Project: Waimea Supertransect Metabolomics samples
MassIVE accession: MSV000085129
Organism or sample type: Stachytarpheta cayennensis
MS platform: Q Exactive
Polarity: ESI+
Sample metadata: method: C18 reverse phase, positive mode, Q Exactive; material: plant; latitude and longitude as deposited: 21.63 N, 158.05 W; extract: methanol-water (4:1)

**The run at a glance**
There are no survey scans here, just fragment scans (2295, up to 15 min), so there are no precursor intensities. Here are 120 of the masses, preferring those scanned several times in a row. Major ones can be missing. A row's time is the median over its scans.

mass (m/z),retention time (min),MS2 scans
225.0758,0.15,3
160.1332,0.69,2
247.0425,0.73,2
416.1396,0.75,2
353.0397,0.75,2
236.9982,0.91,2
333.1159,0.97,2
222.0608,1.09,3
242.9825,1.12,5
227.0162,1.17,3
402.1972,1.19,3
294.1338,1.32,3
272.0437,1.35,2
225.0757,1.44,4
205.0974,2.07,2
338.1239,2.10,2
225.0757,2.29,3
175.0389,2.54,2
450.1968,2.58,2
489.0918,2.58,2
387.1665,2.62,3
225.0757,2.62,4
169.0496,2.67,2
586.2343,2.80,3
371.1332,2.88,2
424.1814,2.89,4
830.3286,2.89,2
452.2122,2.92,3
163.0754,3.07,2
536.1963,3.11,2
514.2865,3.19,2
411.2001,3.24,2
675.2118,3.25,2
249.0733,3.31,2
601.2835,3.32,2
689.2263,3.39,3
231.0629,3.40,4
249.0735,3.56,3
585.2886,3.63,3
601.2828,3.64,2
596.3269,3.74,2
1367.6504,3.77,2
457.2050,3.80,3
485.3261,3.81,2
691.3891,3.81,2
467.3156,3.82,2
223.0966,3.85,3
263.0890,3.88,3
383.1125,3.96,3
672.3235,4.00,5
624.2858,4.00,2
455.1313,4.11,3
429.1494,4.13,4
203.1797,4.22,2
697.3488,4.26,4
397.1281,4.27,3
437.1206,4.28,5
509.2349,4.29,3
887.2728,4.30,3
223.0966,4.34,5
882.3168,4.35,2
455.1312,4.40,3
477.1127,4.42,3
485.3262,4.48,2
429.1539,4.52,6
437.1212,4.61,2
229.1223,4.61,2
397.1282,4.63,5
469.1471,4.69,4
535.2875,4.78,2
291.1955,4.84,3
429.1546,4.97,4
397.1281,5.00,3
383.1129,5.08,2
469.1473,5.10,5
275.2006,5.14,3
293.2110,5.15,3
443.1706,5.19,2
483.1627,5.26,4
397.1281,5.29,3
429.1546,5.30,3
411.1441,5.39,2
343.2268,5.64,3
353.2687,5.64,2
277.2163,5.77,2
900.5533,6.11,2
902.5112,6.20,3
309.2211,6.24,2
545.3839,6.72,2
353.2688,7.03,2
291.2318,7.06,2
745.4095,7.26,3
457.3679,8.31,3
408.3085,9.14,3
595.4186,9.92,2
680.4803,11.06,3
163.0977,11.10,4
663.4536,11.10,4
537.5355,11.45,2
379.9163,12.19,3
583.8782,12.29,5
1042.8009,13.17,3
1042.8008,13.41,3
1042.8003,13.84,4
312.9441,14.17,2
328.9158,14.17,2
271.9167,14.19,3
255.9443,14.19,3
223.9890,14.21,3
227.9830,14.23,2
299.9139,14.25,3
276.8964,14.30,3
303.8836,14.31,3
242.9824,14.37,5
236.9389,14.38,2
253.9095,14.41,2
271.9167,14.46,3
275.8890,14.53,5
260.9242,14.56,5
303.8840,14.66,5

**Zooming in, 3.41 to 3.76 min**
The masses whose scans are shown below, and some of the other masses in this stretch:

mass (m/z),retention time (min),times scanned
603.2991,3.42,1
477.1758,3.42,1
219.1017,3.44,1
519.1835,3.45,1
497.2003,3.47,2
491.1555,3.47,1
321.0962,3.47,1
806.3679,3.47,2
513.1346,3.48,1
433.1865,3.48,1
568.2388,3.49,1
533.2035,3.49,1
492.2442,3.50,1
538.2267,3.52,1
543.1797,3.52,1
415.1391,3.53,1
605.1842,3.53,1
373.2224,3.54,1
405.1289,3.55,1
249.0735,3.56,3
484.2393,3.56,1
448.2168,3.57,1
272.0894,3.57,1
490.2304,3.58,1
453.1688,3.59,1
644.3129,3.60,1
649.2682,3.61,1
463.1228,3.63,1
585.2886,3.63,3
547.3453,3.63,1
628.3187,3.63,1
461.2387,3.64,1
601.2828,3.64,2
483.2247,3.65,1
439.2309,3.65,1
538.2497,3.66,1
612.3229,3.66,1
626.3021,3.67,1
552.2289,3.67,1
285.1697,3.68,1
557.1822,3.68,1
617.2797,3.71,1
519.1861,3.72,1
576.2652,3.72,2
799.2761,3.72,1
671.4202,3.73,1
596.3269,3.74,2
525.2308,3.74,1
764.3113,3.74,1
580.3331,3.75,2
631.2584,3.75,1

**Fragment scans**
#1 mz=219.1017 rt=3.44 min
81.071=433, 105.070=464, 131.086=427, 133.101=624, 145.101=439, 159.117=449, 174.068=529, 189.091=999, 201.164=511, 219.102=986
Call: The ion is C13H15O3+.
Peak formulas, by exact mass:
  219.102: precursor
  189.091: C12H13O2+
  174.068: C11H10O2+•
  145.101: C11H13+
  133.101: C10H13+
  131.086: C10H11+
  105.070: C8H9+
  81.071: C6H9+

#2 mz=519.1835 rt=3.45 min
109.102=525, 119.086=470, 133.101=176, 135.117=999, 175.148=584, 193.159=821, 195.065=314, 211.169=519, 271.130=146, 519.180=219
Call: C24H32NaO11+; most likely C24H32O11 as [M+Na]+. No structure assigned. A better scan would help confirm this.
Peak formulas, by exact mass:
  519.180: precursor
  271.130: C15H20NaO3+
  211.169: C13H23O2+
  195.065: C10H11O4+
  193.159: C13H21O+
  175.148: C13H19+
  135.117: C10H15+
  133.101: C10H13+
  119.086: C9H11+
  109.102: C8H13+

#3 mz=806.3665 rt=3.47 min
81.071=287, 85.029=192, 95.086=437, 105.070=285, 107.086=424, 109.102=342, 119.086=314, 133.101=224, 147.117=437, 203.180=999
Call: Low-mass fragments fit 147.117 C11H15+, 133.101 C10H13+, 119.086 C9H11+, 109.102 C8H13+, 107.086 C8H11+, 105.070 C8H9+, 95.086 C7H11+, 85.029 C4H5O2+, 81.071 C6H9+.

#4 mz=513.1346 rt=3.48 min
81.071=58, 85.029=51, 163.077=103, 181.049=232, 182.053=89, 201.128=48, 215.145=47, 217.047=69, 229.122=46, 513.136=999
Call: Low-mass fragments fit 85.029 C4H5O2+.

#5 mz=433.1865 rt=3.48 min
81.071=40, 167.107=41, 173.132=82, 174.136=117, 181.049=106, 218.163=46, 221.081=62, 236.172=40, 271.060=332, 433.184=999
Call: Ion formula probably C23H29O8+. The call may need more than this one scan.
Peak formulas, by exact mass:
  433.184: precursor
  271.060: C15H11O5+
  221.081: C12H13O4+
  181.049: C9H9O4+
  173.132: C13H17+
  167.107: C10H15O2+
  81.071: C6H9+

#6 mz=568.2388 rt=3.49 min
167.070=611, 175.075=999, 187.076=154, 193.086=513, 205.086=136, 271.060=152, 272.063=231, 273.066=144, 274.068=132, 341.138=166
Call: C27H38NO12+; most likely C27H34O12 as [M+NH4]+. No structure assigned. Likely class: Lignan glycosides.
Peak formulas, by exact mass:
  341.138: C20H21O5+
  271.060: C15H11O5+
  205.086: C12H13O3+
  193.086: C11H13O3+
  187.076: C12H11O2+
  175.075: C11H11O2+
  167.070: C9H11O3+
Candidates for C27H34O12 [M+NH4]+, with the chance of each:
  Eucommin A, COc1cc(C2OCC3C(c4cc(OC)c(OC5OC(CO)C(O)C(O)C5O)c(OC)c4)OCC23)ccc1O: 0.10
  Isoeucommin A, COc1cc(C2OCC3C(c4cc(OC)c(O)c(OC)c4)OCC23)ccc1OC1OC(CO)C(O)C(O)C1O: 0.09
  something else: 0.81

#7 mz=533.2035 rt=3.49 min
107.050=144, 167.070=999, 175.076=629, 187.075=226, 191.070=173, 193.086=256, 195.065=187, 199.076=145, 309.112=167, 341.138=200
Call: Comes out with scan 6, and the two masses fit one molecule, C27H34O12, as [M+NH4]+ there and [M+H-H2O]+ here. Tentatively COc1cc(C2Oc3c(OC)cc(C=CCO)cc3C2COC2OC(CO)C(O)C(O)C2O)cc(OC)c1O or a related isomer (C27H34O12, [M+H-H2O]+).
Peak formulas, by exact mass:
  341.138: C20H21O5+
  309.112: C19H17O4+
  199.076: C13H11O2+
  195.065: C10H11O4+
  193.086: C11H13O3+
  191.070: C11H11O3+
  187.075: C12H11O2+
  175.076: C11H11O2+
  167.070: C9H11O3+
  107.050: C7H7O+

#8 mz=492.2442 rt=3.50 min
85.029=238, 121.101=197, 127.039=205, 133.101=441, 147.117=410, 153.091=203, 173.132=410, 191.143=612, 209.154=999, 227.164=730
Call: C22H38NO11+; most likely C22H34O11 as [M+NH4]+. No structure assigned.
Peak formulas, by exact mass:
  227.164: C13H23O3+
  209.154: C13H21O2+
  191.143: C13H19O+
  173.132: C13H17+
  153.091: C9H13O2+
  147.117: C11H15+
  133.101: C10H13+
  127.039: C6H7O3+
  121.101: C9H13+
  85.029: C4H5O2+

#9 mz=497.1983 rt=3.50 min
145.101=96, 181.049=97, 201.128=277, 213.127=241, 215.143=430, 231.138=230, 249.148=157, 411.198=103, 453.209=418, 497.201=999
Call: Elutes with scan 2, and together they fit one molecule, C24H32O11, as [M+Na]+ there and [M+H]+ here. Without that clue: C22H34NaO11+; most likely C22H34O11 as [M+Na]+. No structure assigned. A better scan would help confirm this.
Peak formulas, by exact mass:
  497.201: precursor
  453.209: C21H34NaO9+
  249.148: C15H21O3+
  231.138: C15H19O2+
  215.143: C15H19O+
  213.127: C15H17O+
  201.128: C14H17O+
  181.049: C9H9O4+
  145.101: C11H13+

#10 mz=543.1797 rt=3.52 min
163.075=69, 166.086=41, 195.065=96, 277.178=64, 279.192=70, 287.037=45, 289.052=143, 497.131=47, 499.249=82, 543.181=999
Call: Unknown.

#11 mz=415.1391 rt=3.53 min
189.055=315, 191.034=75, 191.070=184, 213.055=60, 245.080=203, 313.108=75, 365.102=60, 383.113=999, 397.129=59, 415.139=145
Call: Ion formula probably C22H23O8+.
Peak formulas, by exact mass:
  415.139: precursor
  397.129: C22H21O7+
  383.113: C21H19O7+
  365.102: C21H17O6+
  313.108: C18H17O5+
  245.080: C14H13O4+
  213.055: C13H9O3+
  191.070: C11H11O3+
  191.034: C10H7O4+
  189.055: C11H9O3+

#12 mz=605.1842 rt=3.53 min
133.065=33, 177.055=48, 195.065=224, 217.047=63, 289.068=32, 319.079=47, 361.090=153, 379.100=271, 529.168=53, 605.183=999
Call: C27H34NaO14+; most likely C27H34O14 as [M+Na]+. No structure assigned.
Peak formulas, by exact mass:
  605.183: precursor
  529.168: C25H30NaO11+
  379.100: C16H20NaO9+
  361.090: C16H18NaO8+
  319.079: C14H16NaO7+
  289.068: C13H14NaO6+
  217.047: C10H10NaO4+
  195.065: C10H11O4+
  177.055: C10H9O3+
  133.065: C9H9O+

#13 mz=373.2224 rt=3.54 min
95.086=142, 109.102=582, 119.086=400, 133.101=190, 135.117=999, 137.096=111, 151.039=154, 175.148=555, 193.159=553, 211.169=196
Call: C19H33O7+; most likely C19H32O7 as [M+H]+. No structure assigned. Likely class: Fatty Acyls.
Peak formulas, by exact mass:
  211.169: C13H23O2+
  193.159: C13H21O+
  175.148: C13H19+
  151.039: C8H7O3+
  137.096: C9H13O+
  135.117: C10H15+
  133.101: C10H13+
  119.086: C9H11+
  109.102: C8H13+
  95.086: C7H11+
Candidates for C19H32O7 [M+H]+, with the chance of each:
  CC1=CC(=O)CC(C)(C)C1CCC(C)OC1OC(CO)C(O)C(O)C1O: 0.12
  something else: 0.88

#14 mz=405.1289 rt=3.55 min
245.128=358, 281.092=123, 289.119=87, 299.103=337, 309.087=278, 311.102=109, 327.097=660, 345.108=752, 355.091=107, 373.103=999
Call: C19H21N2O8+; most likely C19H20N2O8 as [M+H]+. No structure assigned.
Peak formulas, by exact mass:
  373.103: C18H17N2O7+
  345.108: C17H17N2O6+
  327.097: C17H15N2O5+
  311.102: C17H15N2O4+
  309.087: C17H13N2O4+
  299.103: C16H15N2O4+
  289.119: C15H17N2O4+
  281.092: C16H13N2O3+
  245.128: C14H17N2O2+

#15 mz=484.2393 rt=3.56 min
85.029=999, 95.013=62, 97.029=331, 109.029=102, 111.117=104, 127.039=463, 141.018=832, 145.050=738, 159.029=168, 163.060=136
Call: C20H38NO12+; most likely C20H34O12 as [M+NH4]+. No structure assigned.
Peak formulas, by exact mass:
  163.060: C6H11O5+
  159.029: C6H7O5+
  145.050: C6H9O4+
  141.018: C6H5O4+
  127.039: C6H7O3+
  111.117: C8H15+
  109.029: C6H5O2+
  97.029: C5H5O2+
  95.013: C5H3O2+
  85.029: C4H5O2+

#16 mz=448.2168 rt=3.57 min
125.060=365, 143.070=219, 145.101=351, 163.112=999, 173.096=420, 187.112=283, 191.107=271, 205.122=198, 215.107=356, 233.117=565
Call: C20H34NO10+; most likely C20H30O10 as [M+NH4]+. No structure assigned.
Peak formulas, by exact mass:
  233.117: C14H17O3+
  215.107: C14H15O2+
  205.122: C13H17O2+
  191.107: C12H15O2+
  187.112: C13H15O+
  173.096: C12H13O+
  163.112: C11H15O+
  145.101: C11H13+
  143.070: C7H11O3+
  125.060: C7H9O2+
Candidates for C20H30O10 [M+NH4]+, with the chance of each:
  CC(C=CC(=O)O)=CC=CCC(OC1OC(CO)C(O)C(O)C1O)C(C)CC(=O)O: 0.41
  something else: 0.59

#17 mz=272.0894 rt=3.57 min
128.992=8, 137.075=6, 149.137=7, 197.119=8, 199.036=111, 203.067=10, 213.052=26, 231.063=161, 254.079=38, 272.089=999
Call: Ion formula probably C13H15NNaO4+. This ion alone may not settle the call.
Peak formulas, by exact mass:
  272.089: precursor
  254.079: C13H13NNaO3+
  231.063: C11H12NaO4+
  213.052: C11H10NaO3+
  203.067: C10H12NaO3+
  199.036: C10H8NaO3+

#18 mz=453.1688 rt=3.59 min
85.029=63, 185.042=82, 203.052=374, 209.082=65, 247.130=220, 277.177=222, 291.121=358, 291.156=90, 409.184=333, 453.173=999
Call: Low-mass fragments fit 85.029 C4H5O2+.

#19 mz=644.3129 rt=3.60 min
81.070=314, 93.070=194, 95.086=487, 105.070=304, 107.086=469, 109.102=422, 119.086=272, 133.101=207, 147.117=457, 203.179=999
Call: Ion formula probably C27H50NO16+. This ion alone may not settle the call.
Peak formulas, by exact mass:
  203.179: C15H23+
  147.117: C11H15+
  133.101: C10H13+
  119.086: C9H11+
  109.102: C8H13+
  107.086: C8H11+
  105.070: C8H9+
  95.086: C7H11+
  93.070: C7H9+
  81.070: C6H9+

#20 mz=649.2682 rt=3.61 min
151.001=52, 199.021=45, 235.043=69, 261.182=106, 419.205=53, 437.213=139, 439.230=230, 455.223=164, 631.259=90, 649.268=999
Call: Ion formula probably C27H46NaO16+.
Peak formulas, by exact mass:
  649.268: precursor
  631.259: C27H44NaO15+
  439.230: C21H36NaO8+
  419.205: C21H32NaO7+
  261.182: C15H26NaO2+
  235.043: C6H12NaO8+
  199.021: C6H8NaO6+
  151.001: C5H4NaO4+

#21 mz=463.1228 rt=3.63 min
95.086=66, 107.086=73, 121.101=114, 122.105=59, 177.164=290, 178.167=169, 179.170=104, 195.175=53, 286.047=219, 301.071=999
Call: Likely metal adduct ion.

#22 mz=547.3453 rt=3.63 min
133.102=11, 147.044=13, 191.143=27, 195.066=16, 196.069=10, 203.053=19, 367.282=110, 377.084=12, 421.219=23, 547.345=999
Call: Ion formula probably C26H52NaO10+.
Peak formulas, by exact mass:
  547.345: precursor
  367.282: C20H40NaO4+
  203.053: C6H12NaO6+
  195.066: C10H11O4+
  191.143: C13H19O+
  147.044: C9H7O2+
  133.102: C10H13+

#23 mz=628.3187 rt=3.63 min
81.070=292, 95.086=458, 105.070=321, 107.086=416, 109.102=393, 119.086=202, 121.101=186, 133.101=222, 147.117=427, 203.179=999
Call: Ion formula probably C27H50NO15+.
Peak formulas, by exact mass:
  203.179: C15H23+
  147.117: C11H15+
  133.101: C10H13+
  121.101: C9H13+
  119.086: C9H11+
  109.102: C8H13+
  107.086: C8H11+
  105.070: C8H9+
  95.086: C7H11+
  81.070: C6H9+

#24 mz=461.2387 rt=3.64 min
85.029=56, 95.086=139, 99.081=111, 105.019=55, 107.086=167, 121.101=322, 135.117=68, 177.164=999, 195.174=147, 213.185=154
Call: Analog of Linarionoside B (CC1=C(CCC(C)OC2OC(CO)C(O)C(O)C2O)C(C)(C)CC(O)C1); mass difference +86.0004, +C3H2O3. Likely C22H36O10, observed as [M+H]+. Reads as a malonyl group added. Treat the relationship as a lead only.
Peak formulas, by exact mass:
  213.185: C13H25O2+
  195.174: C13H23O+
  177.164: C13H21+
  135.117: C10H15+
  121.101: C9H13+
  107.086: C8H11+
  99.081: C6H11O+
  95.086: C7H11+
  85.029: C4H5O2+

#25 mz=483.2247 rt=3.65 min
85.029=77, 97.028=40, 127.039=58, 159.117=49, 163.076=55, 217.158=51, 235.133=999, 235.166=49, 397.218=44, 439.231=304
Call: Low-mass fragments fit 127.039 C6H7O3+, 85.029 C4H5O2+.

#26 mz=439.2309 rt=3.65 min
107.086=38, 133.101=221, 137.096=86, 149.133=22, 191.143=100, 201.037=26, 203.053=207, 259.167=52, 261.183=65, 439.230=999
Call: C21H36NaO8+; most likely C21H36O8 as [M+Na]+. No structure assigned. A better scan would help confirm this.
Peak formulas, by exact mass:
  439.230: precursor
  261.183: C15H26NaO2+
  259.167: C15H24NaO2+
  203.053: C6H12NaO6+
  201.037: C6H10NaO6+
  191.143: C13H19O+
  149.133: C11H17+
  137.096: C9H13O+
  133.101: C10H13+
  107.086: C8H11+

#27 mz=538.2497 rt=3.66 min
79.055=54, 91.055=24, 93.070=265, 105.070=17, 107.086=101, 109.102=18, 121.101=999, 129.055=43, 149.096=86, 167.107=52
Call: C23H40NO13+; most likely C23H36O13 as [M+NH4]+. No structure assigned.
Peak formulas, by exact mass:
  167.107: C10H15O2+
  149.096: C10H13O+
  129.055: C6H9O3+
  121.101: C9H13+
  107.086: C8H11+
  93.070: C7H9+
  79.055: C6H7+

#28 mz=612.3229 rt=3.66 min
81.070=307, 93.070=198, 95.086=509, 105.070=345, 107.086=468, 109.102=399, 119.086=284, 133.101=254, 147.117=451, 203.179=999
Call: C27H50NO14+; most likely C27H46O14 as [M+NH4]+. No structure assigned.
Peak formulas, by exact mass:
  203.179: C15H23+
  147.117: C11H15+
  133.101: C10H13+
  119.086: C9H11+
  109.102: C8H13+
  107.086: C8H11+
  105.070: C8H9+
  95.086: C7H11+
  93.070: C7H9+
  81.070: C6H9+

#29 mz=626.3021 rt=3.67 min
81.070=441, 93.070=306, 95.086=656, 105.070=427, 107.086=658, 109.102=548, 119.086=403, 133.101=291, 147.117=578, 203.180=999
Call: C27H48NO15+; most likely C27H44O15 as [M+NH4]+. No structure assigned.
Peak formulas, by exact mass:
  203.180: C15H23+
  147.117: C11H15+
  133.101: C10H13+
  119.086: C9H11+
  109.102: C8H13+
  107.086: C8H11+
  105.070: C8H9+
  95.086: C7H11+
  93.070: C7H9+
  81.070: C6H9+

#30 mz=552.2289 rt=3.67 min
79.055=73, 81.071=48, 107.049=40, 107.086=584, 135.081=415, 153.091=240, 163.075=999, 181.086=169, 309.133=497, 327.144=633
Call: C23H38NO14+; most likely C23H34O14 as [M+NH4]+. No structure assigned.
Peak formulas, by exact mass:
  327.144: C16H23O7+
  309.133: C16H21O6+
  181.086: C10H13O3+
  163.075: C10H11O2+
  153.091: C9H13O2+
  135.081: C9H11O+
  107.086: C8H11+
  107.049: C7H7O+
  81.071: C6H9+
  79.055: C6H7+

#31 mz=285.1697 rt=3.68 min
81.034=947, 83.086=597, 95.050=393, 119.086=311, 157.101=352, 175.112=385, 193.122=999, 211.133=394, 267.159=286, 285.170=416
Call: C15H25O5+; most likely C15H24O5 as [M+H]+. No structure assigned.
Peak formulas, by exact mass:
  285.170: precursor
  267.159: C15H23O4+
  211.133: C12H19O3+
  193.122: C12H17O2+
  175.112: C12H15O+
  157.101: C12H13+
  119.086: C9H11+
  95.050: C6H7O+
  83.086: C6H11+
  81.034: C5H5O+
Candidates for C15H24O5 [M+H]+, with the chance of each:
  O=C(CCCCCCCc1ccco1)OCC(O)CO (in silico): 0.11
  CCC=CCC1C(=O)CCC1CC(=O)OCC(O)CO: 0.10
  something else: 0.79

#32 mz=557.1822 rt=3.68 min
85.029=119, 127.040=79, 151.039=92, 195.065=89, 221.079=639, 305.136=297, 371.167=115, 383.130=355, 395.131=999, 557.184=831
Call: Comes out with scan 30, and the two masses fit one molecule, C23H34O14, as [M+NH4]+ there and [M+Na]+ here. So this ion is probably C23H34NaO14+.
Peak formulas, by exact mass:
  557.184: precursor
  395.131: C17H24NaO9+
  371.167: C16H28NaO8+
  305.136: C15H22NaO5+
  221.079: C10H14NaO4+
  195.065: C10H11O4+
  151.039: C8H7O3+
  127.040: C6H7O3+
  85.029: C4H5O2+

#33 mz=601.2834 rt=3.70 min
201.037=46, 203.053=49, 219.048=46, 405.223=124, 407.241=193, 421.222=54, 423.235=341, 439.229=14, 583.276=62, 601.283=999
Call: C27H46NaO13+; most likely C27H46O13 as [M+Na]+. No structure assigned.
Peak formulas, by exact mass:
  601.283: precursor
  423.235: C21H36NaO7+
  421.222: C21H34NaO7+
  407.241: C21H36NaO6+
  219.048: C6H12NaO7+
  203.053: C6H12NaO6+
  201.037: C6H10NaO6+

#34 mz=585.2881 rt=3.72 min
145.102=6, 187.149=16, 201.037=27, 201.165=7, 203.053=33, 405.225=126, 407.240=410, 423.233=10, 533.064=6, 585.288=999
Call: C27H46NaO12+; most likely C27H46O12 as [M+Na]+. No structure assigned. Likely class: Prenol lipids.
Peak formulas, by exact mass:
  585.288: precursor
  407.240: C21H36NaO6+
  405.225: C21H34NaO6+
  203.053: C6H12NaO6+
  201.037: C6H10NaO6+

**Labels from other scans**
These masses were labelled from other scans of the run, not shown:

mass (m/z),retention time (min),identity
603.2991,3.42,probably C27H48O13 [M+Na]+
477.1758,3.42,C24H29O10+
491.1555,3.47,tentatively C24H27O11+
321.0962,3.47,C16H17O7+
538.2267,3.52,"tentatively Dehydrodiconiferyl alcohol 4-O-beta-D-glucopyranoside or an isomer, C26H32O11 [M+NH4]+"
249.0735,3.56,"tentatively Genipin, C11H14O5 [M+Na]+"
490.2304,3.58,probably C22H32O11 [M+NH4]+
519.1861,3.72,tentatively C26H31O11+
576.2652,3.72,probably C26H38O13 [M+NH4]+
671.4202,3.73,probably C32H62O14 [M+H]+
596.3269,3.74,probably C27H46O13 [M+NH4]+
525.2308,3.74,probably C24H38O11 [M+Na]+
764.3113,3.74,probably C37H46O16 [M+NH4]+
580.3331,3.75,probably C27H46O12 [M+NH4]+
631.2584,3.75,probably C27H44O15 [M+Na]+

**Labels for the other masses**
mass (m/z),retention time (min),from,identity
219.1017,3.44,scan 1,C13H15O3+
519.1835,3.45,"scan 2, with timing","probably C24H32O11 [M+Na]+, though it may just be [M+2Na-H]+ of the molecule that gives 492.2442 (C22H34O11)"
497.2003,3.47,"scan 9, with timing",probably [M+Na]+ of the molecule that gives 492.2442 (C22H34O11)
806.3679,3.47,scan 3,no label
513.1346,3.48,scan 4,no label
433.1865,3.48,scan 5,tentatively C23H29O8+
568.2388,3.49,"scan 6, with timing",probably [M+NH4]+ of the molecule that gives 533.2035 (C27H34O12)
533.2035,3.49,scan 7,"tentatively COc1cc(C2Oc3c(OC)cc(C=CCO)cc3C2COC2OC(CO)C(O)C(O)C2O)cc(OC)c1O or an isomer, C27H34O12 [M+H-H2O]+"
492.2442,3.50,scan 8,probably C22H34O11 [M+NH4]+
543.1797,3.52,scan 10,no label
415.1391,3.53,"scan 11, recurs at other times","tentatively C22H23O8+ (perhaps background, or a peak's tail)"
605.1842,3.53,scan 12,probably C27H34O14 [M+Na]+
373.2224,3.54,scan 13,probably C19H32O7 [M+H]+
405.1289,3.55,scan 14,probably C19H20N2O8 [M+H]+
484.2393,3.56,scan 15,probably C20H34O12 [M+NH4]+
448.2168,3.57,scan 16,probably C20H30O10 [M+NH4]+
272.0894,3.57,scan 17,tentatively C13H15NNaO4+
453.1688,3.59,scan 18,no label
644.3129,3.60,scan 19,tentatively C27H50NO16+
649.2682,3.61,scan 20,tentatively C27H46NaO16+
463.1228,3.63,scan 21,probably a metal adduct ion
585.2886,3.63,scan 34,probably C27H46O12 [M+Na]+
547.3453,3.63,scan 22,tentatively C26H52NaO10+
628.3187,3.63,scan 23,tentatively C27H50NO15+
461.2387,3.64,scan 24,probably C22H36O10 [M+H]+
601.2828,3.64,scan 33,probably C27H46O13 [M+Na]+
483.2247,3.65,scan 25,no label
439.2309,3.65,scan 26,probably C21H36O8 [M+Na]+
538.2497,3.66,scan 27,probably C23H36O13 [M+NH4]+
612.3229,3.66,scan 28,probably C27H46O14 [M+NH4]+
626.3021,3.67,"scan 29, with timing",probably [M+NH4]+ of the molecule that gives 631.2584 (C27H44O15)
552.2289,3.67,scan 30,probably C23H34O14 [M+NH4]+
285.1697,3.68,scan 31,probably C15H24O5 [M+H]+
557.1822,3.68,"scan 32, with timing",probably [M+Na]+ of the molecule that gives 552.2289 (C23H34O14)
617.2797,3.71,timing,probably [M+Na]+ of the molecule that gives 612.3229 (C27H46O14)
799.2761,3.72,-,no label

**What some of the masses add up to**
- At 3.49 min, 2 masses probably come from one molecule, tentatively COc1cc(C2Oc3c(OC)cc(C=CCO)cc3C2COC2OC(CO)C(O)C(O)C2O)cc(OC)c1O or an isomer (C27H34O12): 533.2035 [M+H-H2O]+ and 568.2388 [M+NH4]+.
- At 3.50 min, 2 masses probably come from one molecule, C22H34O11: 492.2442 [M+NH4]+ and 497.2003 [M+Na]+.
- At 3.66 min, 2 masses probably come from one molecule, C27H46O14: 612.3229 [M+NH4]+ and 617.2797 [M+Na]+.
- At 3.67 min, 2 masses probably come from one molecule, C23H34O14: 552.2289 [M+NH4]+ and 557.1822 [M+Na]+.
- At 3.75 min, 2 masses probably come from one molecule, C27H44O15: 631.2584 [M+Na]+ and 626.3021 [M+NH4]+.